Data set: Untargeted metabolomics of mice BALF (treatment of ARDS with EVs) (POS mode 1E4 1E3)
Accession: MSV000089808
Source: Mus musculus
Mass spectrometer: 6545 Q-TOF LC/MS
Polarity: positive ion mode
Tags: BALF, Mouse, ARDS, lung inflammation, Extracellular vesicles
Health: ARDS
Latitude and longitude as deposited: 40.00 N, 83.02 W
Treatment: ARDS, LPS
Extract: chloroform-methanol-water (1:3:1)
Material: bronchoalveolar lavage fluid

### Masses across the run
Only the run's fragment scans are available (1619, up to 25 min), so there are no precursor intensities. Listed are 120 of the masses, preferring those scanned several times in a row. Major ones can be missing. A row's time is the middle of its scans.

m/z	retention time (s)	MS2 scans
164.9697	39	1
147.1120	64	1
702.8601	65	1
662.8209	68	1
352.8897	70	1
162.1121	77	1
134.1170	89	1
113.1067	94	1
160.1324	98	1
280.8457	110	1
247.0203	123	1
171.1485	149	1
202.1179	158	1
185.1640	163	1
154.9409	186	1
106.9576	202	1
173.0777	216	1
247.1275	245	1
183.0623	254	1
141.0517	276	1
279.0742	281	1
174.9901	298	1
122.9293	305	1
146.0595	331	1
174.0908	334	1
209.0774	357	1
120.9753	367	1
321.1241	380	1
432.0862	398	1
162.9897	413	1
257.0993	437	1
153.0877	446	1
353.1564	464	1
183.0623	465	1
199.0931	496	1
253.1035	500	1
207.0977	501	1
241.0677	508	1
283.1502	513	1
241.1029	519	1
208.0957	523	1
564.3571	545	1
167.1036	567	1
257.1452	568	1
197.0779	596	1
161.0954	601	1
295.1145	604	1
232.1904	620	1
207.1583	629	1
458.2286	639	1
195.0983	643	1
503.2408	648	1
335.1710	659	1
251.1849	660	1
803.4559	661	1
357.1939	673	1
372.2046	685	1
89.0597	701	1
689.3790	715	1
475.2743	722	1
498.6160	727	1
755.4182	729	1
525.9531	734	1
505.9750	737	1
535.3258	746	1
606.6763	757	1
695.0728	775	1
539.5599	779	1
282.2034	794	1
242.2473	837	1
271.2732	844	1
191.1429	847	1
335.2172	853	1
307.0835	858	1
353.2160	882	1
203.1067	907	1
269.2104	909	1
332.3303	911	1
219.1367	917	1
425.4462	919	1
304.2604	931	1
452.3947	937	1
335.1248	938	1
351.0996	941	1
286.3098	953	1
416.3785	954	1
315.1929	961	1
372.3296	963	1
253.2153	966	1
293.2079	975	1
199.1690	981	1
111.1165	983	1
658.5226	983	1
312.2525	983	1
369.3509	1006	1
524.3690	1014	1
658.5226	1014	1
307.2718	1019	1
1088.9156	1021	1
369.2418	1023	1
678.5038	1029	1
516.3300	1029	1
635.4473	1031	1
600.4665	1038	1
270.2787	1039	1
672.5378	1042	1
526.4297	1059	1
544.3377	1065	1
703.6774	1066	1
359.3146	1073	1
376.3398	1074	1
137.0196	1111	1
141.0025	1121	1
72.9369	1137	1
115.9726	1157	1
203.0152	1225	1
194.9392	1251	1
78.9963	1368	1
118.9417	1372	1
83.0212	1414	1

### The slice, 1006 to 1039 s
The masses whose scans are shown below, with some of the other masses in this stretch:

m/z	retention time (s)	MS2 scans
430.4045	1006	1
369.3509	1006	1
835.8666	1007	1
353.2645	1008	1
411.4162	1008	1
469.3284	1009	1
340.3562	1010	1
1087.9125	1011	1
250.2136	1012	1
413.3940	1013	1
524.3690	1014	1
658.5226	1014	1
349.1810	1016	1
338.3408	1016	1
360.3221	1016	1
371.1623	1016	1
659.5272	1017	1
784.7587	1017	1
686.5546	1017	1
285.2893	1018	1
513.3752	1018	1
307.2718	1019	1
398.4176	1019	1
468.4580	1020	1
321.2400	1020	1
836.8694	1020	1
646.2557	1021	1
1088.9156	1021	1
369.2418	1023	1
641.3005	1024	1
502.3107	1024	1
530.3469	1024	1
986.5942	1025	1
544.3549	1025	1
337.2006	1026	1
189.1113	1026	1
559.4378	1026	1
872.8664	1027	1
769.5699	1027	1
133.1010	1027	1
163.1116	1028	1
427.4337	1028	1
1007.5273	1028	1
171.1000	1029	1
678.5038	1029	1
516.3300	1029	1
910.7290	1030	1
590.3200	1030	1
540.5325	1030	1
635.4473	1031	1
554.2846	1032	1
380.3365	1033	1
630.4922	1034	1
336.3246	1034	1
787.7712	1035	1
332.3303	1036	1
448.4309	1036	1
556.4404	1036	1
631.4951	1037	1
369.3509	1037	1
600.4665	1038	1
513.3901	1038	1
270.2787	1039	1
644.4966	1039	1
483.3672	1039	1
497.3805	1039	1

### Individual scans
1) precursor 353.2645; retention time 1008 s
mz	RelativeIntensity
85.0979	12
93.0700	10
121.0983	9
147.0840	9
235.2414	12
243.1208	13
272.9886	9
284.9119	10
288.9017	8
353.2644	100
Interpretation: No annotation.

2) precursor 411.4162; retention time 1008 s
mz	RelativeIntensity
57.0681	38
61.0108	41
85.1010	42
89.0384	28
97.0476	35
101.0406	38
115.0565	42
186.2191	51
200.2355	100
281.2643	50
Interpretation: No annotation.

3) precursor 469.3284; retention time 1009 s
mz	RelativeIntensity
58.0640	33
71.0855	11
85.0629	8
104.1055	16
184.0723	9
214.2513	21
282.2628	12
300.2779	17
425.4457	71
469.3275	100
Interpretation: Ion formula probably C30H45O4+. This spectrum alone may not be enough to confirm it. Some main peaks are unassigned, so the spectrum may be mixed.

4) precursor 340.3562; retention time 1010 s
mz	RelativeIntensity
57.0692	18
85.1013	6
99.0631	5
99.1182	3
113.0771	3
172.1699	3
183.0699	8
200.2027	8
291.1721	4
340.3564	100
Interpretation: Fragment formulas: 85.1013 C6H13+, 57.0692 C4H9+. Ion formula probably C22H46NO+.

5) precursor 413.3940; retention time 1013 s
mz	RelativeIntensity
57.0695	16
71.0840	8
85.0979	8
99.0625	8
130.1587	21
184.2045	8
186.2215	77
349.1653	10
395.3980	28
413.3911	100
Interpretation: Not annotated.

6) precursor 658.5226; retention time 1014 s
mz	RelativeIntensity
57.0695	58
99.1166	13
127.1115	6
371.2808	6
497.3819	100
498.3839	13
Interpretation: Assigned ions: 497.3819 C29H53O6+, 99.1166 C7H15+, 57.0695 C4H9+. Tentatively CCCCC(CC)C(=O)OCC(COC(=O)C(CC)CCCC)(COC(=O)C(CC)CCCC)COC(=O)C(CC)CCCC or a related isomer (C37H68O8, [M+NH4]+).
Structure candidates for C37H68O8 [M+NH4]+, most likely first: 0.36 CCCCC(CC)C(=O)OCC(COC(=O)C(CC)CCCC)(COC(=O)C(CC)CCCC)COC(=O)C(CC)CCCC; 0.13 CCCC(CCC)C(=O)OCC(COC(=O)C(CCC)CCC)(COC(=O)C(CCC)CCC)COC(=O)C(CCC)CCC; 0.05 CC(C)C(C(=O)OCC(COC(=O)C(C(C)C)C(C)C)(COC(=O)C(C(C)C)C(C)C)COC(=O)C(C(C)C)C(C)C)C(C)C; 0.04 [3-octanoyloxy-2,2-bis(octanoyloxymethyl)propyl] octanoate, CCCCCCCC(=O)OCC(COC(=O)CCCCCCC)(COC(=O)CCCCCCC)COC(=O)CCCCCCC; 0.42 none of these

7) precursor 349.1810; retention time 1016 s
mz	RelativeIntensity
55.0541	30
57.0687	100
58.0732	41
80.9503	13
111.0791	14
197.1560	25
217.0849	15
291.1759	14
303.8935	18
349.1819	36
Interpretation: Not annotated.

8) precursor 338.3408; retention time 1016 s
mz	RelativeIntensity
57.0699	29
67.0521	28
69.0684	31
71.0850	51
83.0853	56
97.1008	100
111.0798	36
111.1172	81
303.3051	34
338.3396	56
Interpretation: Neutral losses: H2O + NH3 to 303.3051. Assigned ions: 303.3051 C22H39+, 111.1172 C8H15+, 111.0798 C7H11O+, 97.1008 C7H13+, 83.0853 C6H11+, 71.0850 C5H11+. Tentatively the lipid FA 22:1 amide (C22H43NO, [M+H]+).

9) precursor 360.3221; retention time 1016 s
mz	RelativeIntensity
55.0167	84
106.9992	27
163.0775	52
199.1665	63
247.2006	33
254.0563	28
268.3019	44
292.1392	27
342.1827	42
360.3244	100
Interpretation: Appears at about the same time as scan 8, and the two masses fit one molecule, C22H43NO, as [M+H]+ there and [M+Na]+ here. The ion is then C22H43NNaO+.

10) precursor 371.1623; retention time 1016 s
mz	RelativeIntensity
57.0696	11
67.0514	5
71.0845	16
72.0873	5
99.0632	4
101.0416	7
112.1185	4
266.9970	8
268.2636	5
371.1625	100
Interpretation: No annotation.

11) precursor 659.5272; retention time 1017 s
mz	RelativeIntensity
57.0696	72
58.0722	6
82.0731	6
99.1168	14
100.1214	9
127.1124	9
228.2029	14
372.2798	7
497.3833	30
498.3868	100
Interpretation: C37H72NO8+; most likely C37H68O8 as [M+NH4]+. No structure assigned. Likely class: Carboxylic acids and derivatives. The selected precursor is its M+1 isotope peak.

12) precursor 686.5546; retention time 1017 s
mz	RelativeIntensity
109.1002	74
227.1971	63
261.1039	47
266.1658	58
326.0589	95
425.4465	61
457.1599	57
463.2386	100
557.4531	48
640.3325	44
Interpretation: Ion formula probably C39H76NO8+. This scan alone may not settle the call.

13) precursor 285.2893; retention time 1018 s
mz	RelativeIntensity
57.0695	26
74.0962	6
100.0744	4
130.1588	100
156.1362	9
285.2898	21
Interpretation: Fragment formulas: 156.1362 C9H18NO+, 130.1588 C8H20N+, 74.0962 C4H12N+, 57.0695 C4H9+. Likely 1,1,3,3-Tetrabutylurea, CCCCN(CCCC)C(O)=[N+](CCCC)CCCC (C17H36N2O, [M+H]+).
Structure candidates for C17H37N2O [M+H]+, most likely first: 0.72 1,1,3,3-Tetrabutylurea, CCCCN(CCCC)C(O)=[N+](CCCC)CCCC; 0.28 none of these

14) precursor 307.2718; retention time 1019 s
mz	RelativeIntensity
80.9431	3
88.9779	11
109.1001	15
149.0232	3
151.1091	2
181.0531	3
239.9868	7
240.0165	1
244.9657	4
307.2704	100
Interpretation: Appears at about the same time as scan 13, and the two masses fit one molecule, C17H36N2O, as [M+H]+ there and [M+Na]+ here. So this ion is probably C17H36N2NaO+.

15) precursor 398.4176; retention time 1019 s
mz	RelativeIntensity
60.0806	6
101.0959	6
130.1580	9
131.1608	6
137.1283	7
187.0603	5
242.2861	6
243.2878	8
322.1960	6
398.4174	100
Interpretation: Ion formula probably C25H53N2O+. The selected precursor is its M+1 isotope peak.

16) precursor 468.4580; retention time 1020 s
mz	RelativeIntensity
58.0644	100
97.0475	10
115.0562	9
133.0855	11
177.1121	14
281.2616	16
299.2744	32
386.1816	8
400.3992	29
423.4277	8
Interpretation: Unknown.

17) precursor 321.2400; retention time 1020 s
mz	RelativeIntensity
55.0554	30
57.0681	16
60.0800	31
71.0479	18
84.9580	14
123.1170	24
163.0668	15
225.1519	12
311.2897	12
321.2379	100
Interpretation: Ion formula probably C18H34NaO3+. Another ion of the same compound would help confirm this.

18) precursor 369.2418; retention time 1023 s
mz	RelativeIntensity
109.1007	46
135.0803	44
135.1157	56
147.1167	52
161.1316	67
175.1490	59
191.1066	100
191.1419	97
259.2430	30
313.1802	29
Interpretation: Neutral losses: C4H8 to 313.1802. C24H33O3+; most likely C24H32O3 as [M+H]+. No structure assigned. This scan alone may not settle the call.

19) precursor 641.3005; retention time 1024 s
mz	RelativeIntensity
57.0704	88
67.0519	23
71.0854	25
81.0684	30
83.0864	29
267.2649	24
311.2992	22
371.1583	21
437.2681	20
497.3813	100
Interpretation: Unknown.

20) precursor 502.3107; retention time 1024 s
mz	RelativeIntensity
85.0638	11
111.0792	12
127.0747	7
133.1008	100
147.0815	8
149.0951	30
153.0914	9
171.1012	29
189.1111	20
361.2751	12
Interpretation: Fragments: 189.1111 C9H17O4+, 171.1012 C9H15O3+, 149.0951 C10H13O+, 133.1008 C10H13+. Likely CCCc1ccc(C2OC(C(O)CO)C3OC(c4ccc(CCC)cc4)OC(CCC)C3O2)cc1 (C29H40O6, [M+NH4]+). Likely class: Benzene and substituted derivatives.
Structure candidates for C29H40O6 [M+NH4]+, most likely first: 0.78 CCCc1ccc(C2OC(C(O)CO)C3OC(c4ccc(CCC)cc4)OC(CCC)C3O2)cc1; 0.22 none of these

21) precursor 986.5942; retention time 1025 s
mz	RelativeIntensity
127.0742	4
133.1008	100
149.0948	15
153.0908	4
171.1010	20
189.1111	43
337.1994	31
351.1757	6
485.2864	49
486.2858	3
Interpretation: Elutes with scan 20, and the two masses fit one molecule, C29H40O6, as [M+NH4]+ there and [2M+NH4]+ here. Likely CCCc1ccc(C2OC(C(O)CO)C3OC(c4ccc(CCC)cc4)OC(CCC)C3O2)cc1 (C29H40O6, [2M+NH4]+). Likely class: Benzene and substituted derivatives. Another ion of the same compound would help confirm this.

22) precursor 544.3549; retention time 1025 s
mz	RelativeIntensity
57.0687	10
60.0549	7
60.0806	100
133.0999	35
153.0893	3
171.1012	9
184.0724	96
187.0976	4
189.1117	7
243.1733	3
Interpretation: No annotation.

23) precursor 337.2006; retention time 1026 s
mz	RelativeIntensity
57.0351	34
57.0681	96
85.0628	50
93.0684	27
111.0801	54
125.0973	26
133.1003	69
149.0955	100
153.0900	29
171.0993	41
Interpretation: Assigned product ions: 171.0993 C9H15O3+, 149.0955 C10H13O+, 133.1003 C10H13+, 111.0801 C7H11O+. C19H29O5+; most likely C19H28O5 as [M+H]+. No structure assigned.

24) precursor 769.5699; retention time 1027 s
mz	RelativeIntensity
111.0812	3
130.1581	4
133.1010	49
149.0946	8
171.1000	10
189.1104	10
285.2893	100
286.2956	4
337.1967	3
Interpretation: Ion formula probably C44H82O8P+. Another ion of the same compound would help confirm this. Some main peaks are unassigned, so the spectrum may be mixed.

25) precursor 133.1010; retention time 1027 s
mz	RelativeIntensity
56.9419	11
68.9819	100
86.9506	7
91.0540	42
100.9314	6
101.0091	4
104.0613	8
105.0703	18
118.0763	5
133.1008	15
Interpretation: Neutral losses: C2H4 to 105.0703, C3H6 to 91.0540. Assigned product ions: 105.0703 C8H9+, 91.0540 C7H7+. Ion formula probably C10H13+. Possibly formed in the source. Some main peaks are unassigned, so the spectrum may be mixed.

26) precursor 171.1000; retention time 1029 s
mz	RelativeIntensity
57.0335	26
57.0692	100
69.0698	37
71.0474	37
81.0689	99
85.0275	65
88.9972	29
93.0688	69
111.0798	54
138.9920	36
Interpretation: Neutral losses: C2H4O2 to 111.0798. Assigned product ions: 81.0689 C6H9+, 57.0692 C4H9+. Ion formula probably C9H15O3+.
Structure candidates for C9H14O3 [M+H]+, most likely first: 0.12 7-oxabicyclo[4.1.0]heptan-3-ylmethyl acetate, CC(=O)OCC1CCC2OC2C1; 0.88 none of these

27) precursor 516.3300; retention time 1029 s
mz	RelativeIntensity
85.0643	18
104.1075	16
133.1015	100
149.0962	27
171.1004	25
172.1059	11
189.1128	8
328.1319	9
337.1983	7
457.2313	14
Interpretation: Peaks explained: 337.1983 C19H29O5+, 171.1004 C9H15O3+, 149.0962 C10H13O+, 133.1015 C10H13+, 104.1075 C5H14NO+, 85.0643 C5H9O+. Ion formula probably C30H46NO6+.

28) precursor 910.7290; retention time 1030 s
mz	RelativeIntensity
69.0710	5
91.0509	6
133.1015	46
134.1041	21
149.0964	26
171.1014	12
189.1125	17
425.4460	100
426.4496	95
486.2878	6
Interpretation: Unassigned.

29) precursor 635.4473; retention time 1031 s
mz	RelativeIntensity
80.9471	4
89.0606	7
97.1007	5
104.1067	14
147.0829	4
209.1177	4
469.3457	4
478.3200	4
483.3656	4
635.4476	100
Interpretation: The ion is C35H64NaO8+. Another ion of the same compound would help confirm this.

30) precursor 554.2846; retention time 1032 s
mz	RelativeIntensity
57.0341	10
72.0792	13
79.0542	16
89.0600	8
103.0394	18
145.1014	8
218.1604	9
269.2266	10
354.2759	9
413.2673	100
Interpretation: Neutral losses: C2H8NO4P to 413.2673.

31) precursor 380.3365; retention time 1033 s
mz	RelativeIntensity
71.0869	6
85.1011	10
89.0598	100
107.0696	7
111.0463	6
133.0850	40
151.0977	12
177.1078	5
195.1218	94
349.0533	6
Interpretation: Assigned product ions: 195.1218 C8H19O5+, 85.1011 C6H13+. Tentatively 3,6,9,12-Tetraoxatetracosan-1-ol, CCCCCCCCCCCCOCCOCCOCCOCCO or a related isomer (C20H42O5, [M+NH4]+). Likely class: Organooxygen compounds.

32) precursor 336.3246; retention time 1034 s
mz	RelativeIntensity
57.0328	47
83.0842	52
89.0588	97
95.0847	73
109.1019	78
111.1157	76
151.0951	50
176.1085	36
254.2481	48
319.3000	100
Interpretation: Fragments: 319.3000 C22H39O+, 111.1157 C8H15+. Tentatively the lipid FA 22:2 amide (C22H41NO, [M+H]+).

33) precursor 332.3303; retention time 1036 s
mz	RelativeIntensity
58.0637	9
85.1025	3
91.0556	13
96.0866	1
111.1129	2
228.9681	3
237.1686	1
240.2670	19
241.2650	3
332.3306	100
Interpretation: [M]+ of C23H42N; probably Benzyl-dimethyl-tetradecylammonium, CCCCCCCCCCCCCC[N+](C)(C)Cc1ccccc1 or a near isomer. Likely class: Benzene and substituted derivatives. This scan alone may not settle the call.
Structure candidates for C23H42N [M]+, most likely first: 0.34 Benzyl-dimethyl-tetradecylammonium, CCCCCCCCCCCCCC[N+](C)(C)Cc1ccccc1; 0.66 none of these

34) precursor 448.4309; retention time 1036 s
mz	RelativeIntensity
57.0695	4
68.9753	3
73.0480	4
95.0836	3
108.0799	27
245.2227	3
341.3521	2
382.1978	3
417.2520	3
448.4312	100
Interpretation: Not annotated.

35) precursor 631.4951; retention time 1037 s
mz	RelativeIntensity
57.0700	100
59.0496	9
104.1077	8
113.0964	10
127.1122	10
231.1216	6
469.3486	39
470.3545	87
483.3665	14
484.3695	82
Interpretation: C35H68NO8+; most likely C35H64O8 as [M+NH4]+. No structure assigned. The selected precursor is its M+1 isotope peak.

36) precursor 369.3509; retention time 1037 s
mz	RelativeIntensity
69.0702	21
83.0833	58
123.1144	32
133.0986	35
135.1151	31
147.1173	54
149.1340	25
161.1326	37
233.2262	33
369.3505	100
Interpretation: Fragment formulas: 233.2262 C17H29+, 161.1326 C12H17+, 135.1151 C10H15+, 69.0702 C5H9+. The ion is C27H45+.

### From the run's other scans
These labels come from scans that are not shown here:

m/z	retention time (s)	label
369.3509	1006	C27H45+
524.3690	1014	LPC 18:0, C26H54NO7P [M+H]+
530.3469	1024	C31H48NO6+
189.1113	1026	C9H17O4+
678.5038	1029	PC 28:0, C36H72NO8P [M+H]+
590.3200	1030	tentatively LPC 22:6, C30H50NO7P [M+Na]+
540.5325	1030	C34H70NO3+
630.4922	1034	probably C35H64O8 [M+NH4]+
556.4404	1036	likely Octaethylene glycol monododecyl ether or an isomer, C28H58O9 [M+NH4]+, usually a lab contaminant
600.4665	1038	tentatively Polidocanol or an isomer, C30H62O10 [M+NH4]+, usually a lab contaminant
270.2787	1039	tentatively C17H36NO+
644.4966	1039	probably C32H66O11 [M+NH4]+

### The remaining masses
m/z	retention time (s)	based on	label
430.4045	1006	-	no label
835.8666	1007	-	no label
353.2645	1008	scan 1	no label
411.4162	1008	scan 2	no label
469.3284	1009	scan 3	tentatively C30H45O4+ (the spectrum may be mixed)
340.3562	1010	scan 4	tentatively C22H46NO+
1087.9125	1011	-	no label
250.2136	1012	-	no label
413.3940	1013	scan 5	no label
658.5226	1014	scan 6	tentatively CCCCC(CC)C(=O)OCC(COC(=O)C(CC)CCCC)(COC(=O)C(CC)CCCC)COC(=O)C(CC)CCCC or an isomer, C37H68O8 [M+NH4]+, usually a lab contaminant
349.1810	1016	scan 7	no label
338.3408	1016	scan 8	tentatively FA 22:1 amide, C22H43NO [M+H]+, usually a lab contaminant
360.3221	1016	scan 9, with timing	probably [M+Na]+ of the molecule that gives 338.3408 (tentatively FA 22:1 amide), usually a lab contaminant
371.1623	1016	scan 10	no label
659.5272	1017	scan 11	perhaps an isotope peak of C37H72NO8+
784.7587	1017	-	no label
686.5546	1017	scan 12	tentatively C39H76NO8+
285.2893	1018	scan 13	likely 1,1,3,3-Tetrabutylurea, C17H36N2O [M+H]+, usually a lab contaminant
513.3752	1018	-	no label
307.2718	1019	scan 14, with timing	probably [M+Na]+ of the molecule that gives 285.2893 (likely 1,1,3,3-Tetrabutylurea), usually a lab contaminant
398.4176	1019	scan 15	perhaps an isotope peak of C25H53N2O+
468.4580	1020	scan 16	no label
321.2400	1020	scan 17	tentatively C18H34NaO3+
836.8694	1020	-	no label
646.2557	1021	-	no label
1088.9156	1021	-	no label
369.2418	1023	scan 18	probably C24H32O3 [M+H]+
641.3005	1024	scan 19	no label
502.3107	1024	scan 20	likely CCCc1ccc(C2OC(C(O)CO)C3OC(c4ccc(CCC)cc4)OC(CCC)C3O2)cc1, C29H40O6 [M+NH4]+
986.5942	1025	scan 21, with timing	probably [2M+NH4]+ of the molecule that gives 502.3107 (C29H40O6)
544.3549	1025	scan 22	no label
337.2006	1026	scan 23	probably C19H28O5 [M+H]+
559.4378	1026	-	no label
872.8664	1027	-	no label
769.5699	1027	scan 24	tentatively C44H82O8P+ (the spectrum may be mixed)
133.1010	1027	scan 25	tentatively C10H13+ (the spectrum may be mixed)
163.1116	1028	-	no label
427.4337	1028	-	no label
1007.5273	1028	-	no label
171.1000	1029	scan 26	tentatively C9H15O3+
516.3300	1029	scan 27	tentatively C30H46NO6+
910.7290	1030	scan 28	no label
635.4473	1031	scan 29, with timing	probably [M+Na]+ of the molecule that gives 630.4922 (C35H64O8)
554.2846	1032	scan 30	no label
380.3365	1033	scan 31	tentatively 3,6,9,12-Tetraoxatetracosan-1-ol or an isomer, C20H42O5 [M+NH4]+, usually a lab contaminant
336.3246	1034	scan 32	tentatively FA 22:2 amide, C22H41NO [M+H]+, usually a lab contaminant
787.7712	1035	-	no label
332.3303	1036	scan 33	likely Benzyl-dimethyl-tetradecylammonium or an isomer, C23H42N [M]+, usually a lab contaminant
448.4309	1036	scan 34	no label
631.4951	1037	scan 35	perhaps an isotope peak of C35H68NO8+
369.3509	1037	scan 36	probably C27H45+
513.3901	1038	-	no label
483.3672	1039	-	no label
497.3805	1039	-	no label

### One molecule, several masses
- At 1016 s, 2 masses probably come from one molecule, tentatively FA 22:1 amide (C22H43NO), usually a lab contaminant: 338.3408 [M+H]+ and 360.3221 [M+Na]+.
- At 1018 s, 2 masses probably come from one molecule, likely 1,1,3,3-Tetrabutylurea (C17H36N2O), usually a lab contaminant: 285.2893 [M+H]+ and 307.2718 [M+Na]+.
- At 1024 s, 2 masses probably come from one molecule, likely CCCc1ccc(C2OC(C(O)CO)C3OC(c4ccc(CCC)cc4)OC(CCC)C3O2)cc1 (C29H40O6): 502.3107 [M+NH4]+ and 986.5942 [2M+NH4]+.
- At 1034 s, 2 masses probably come from one molecule, C35H64O8: 630.4922 [M+NH4]+ and 635.4473 [M+Na]+.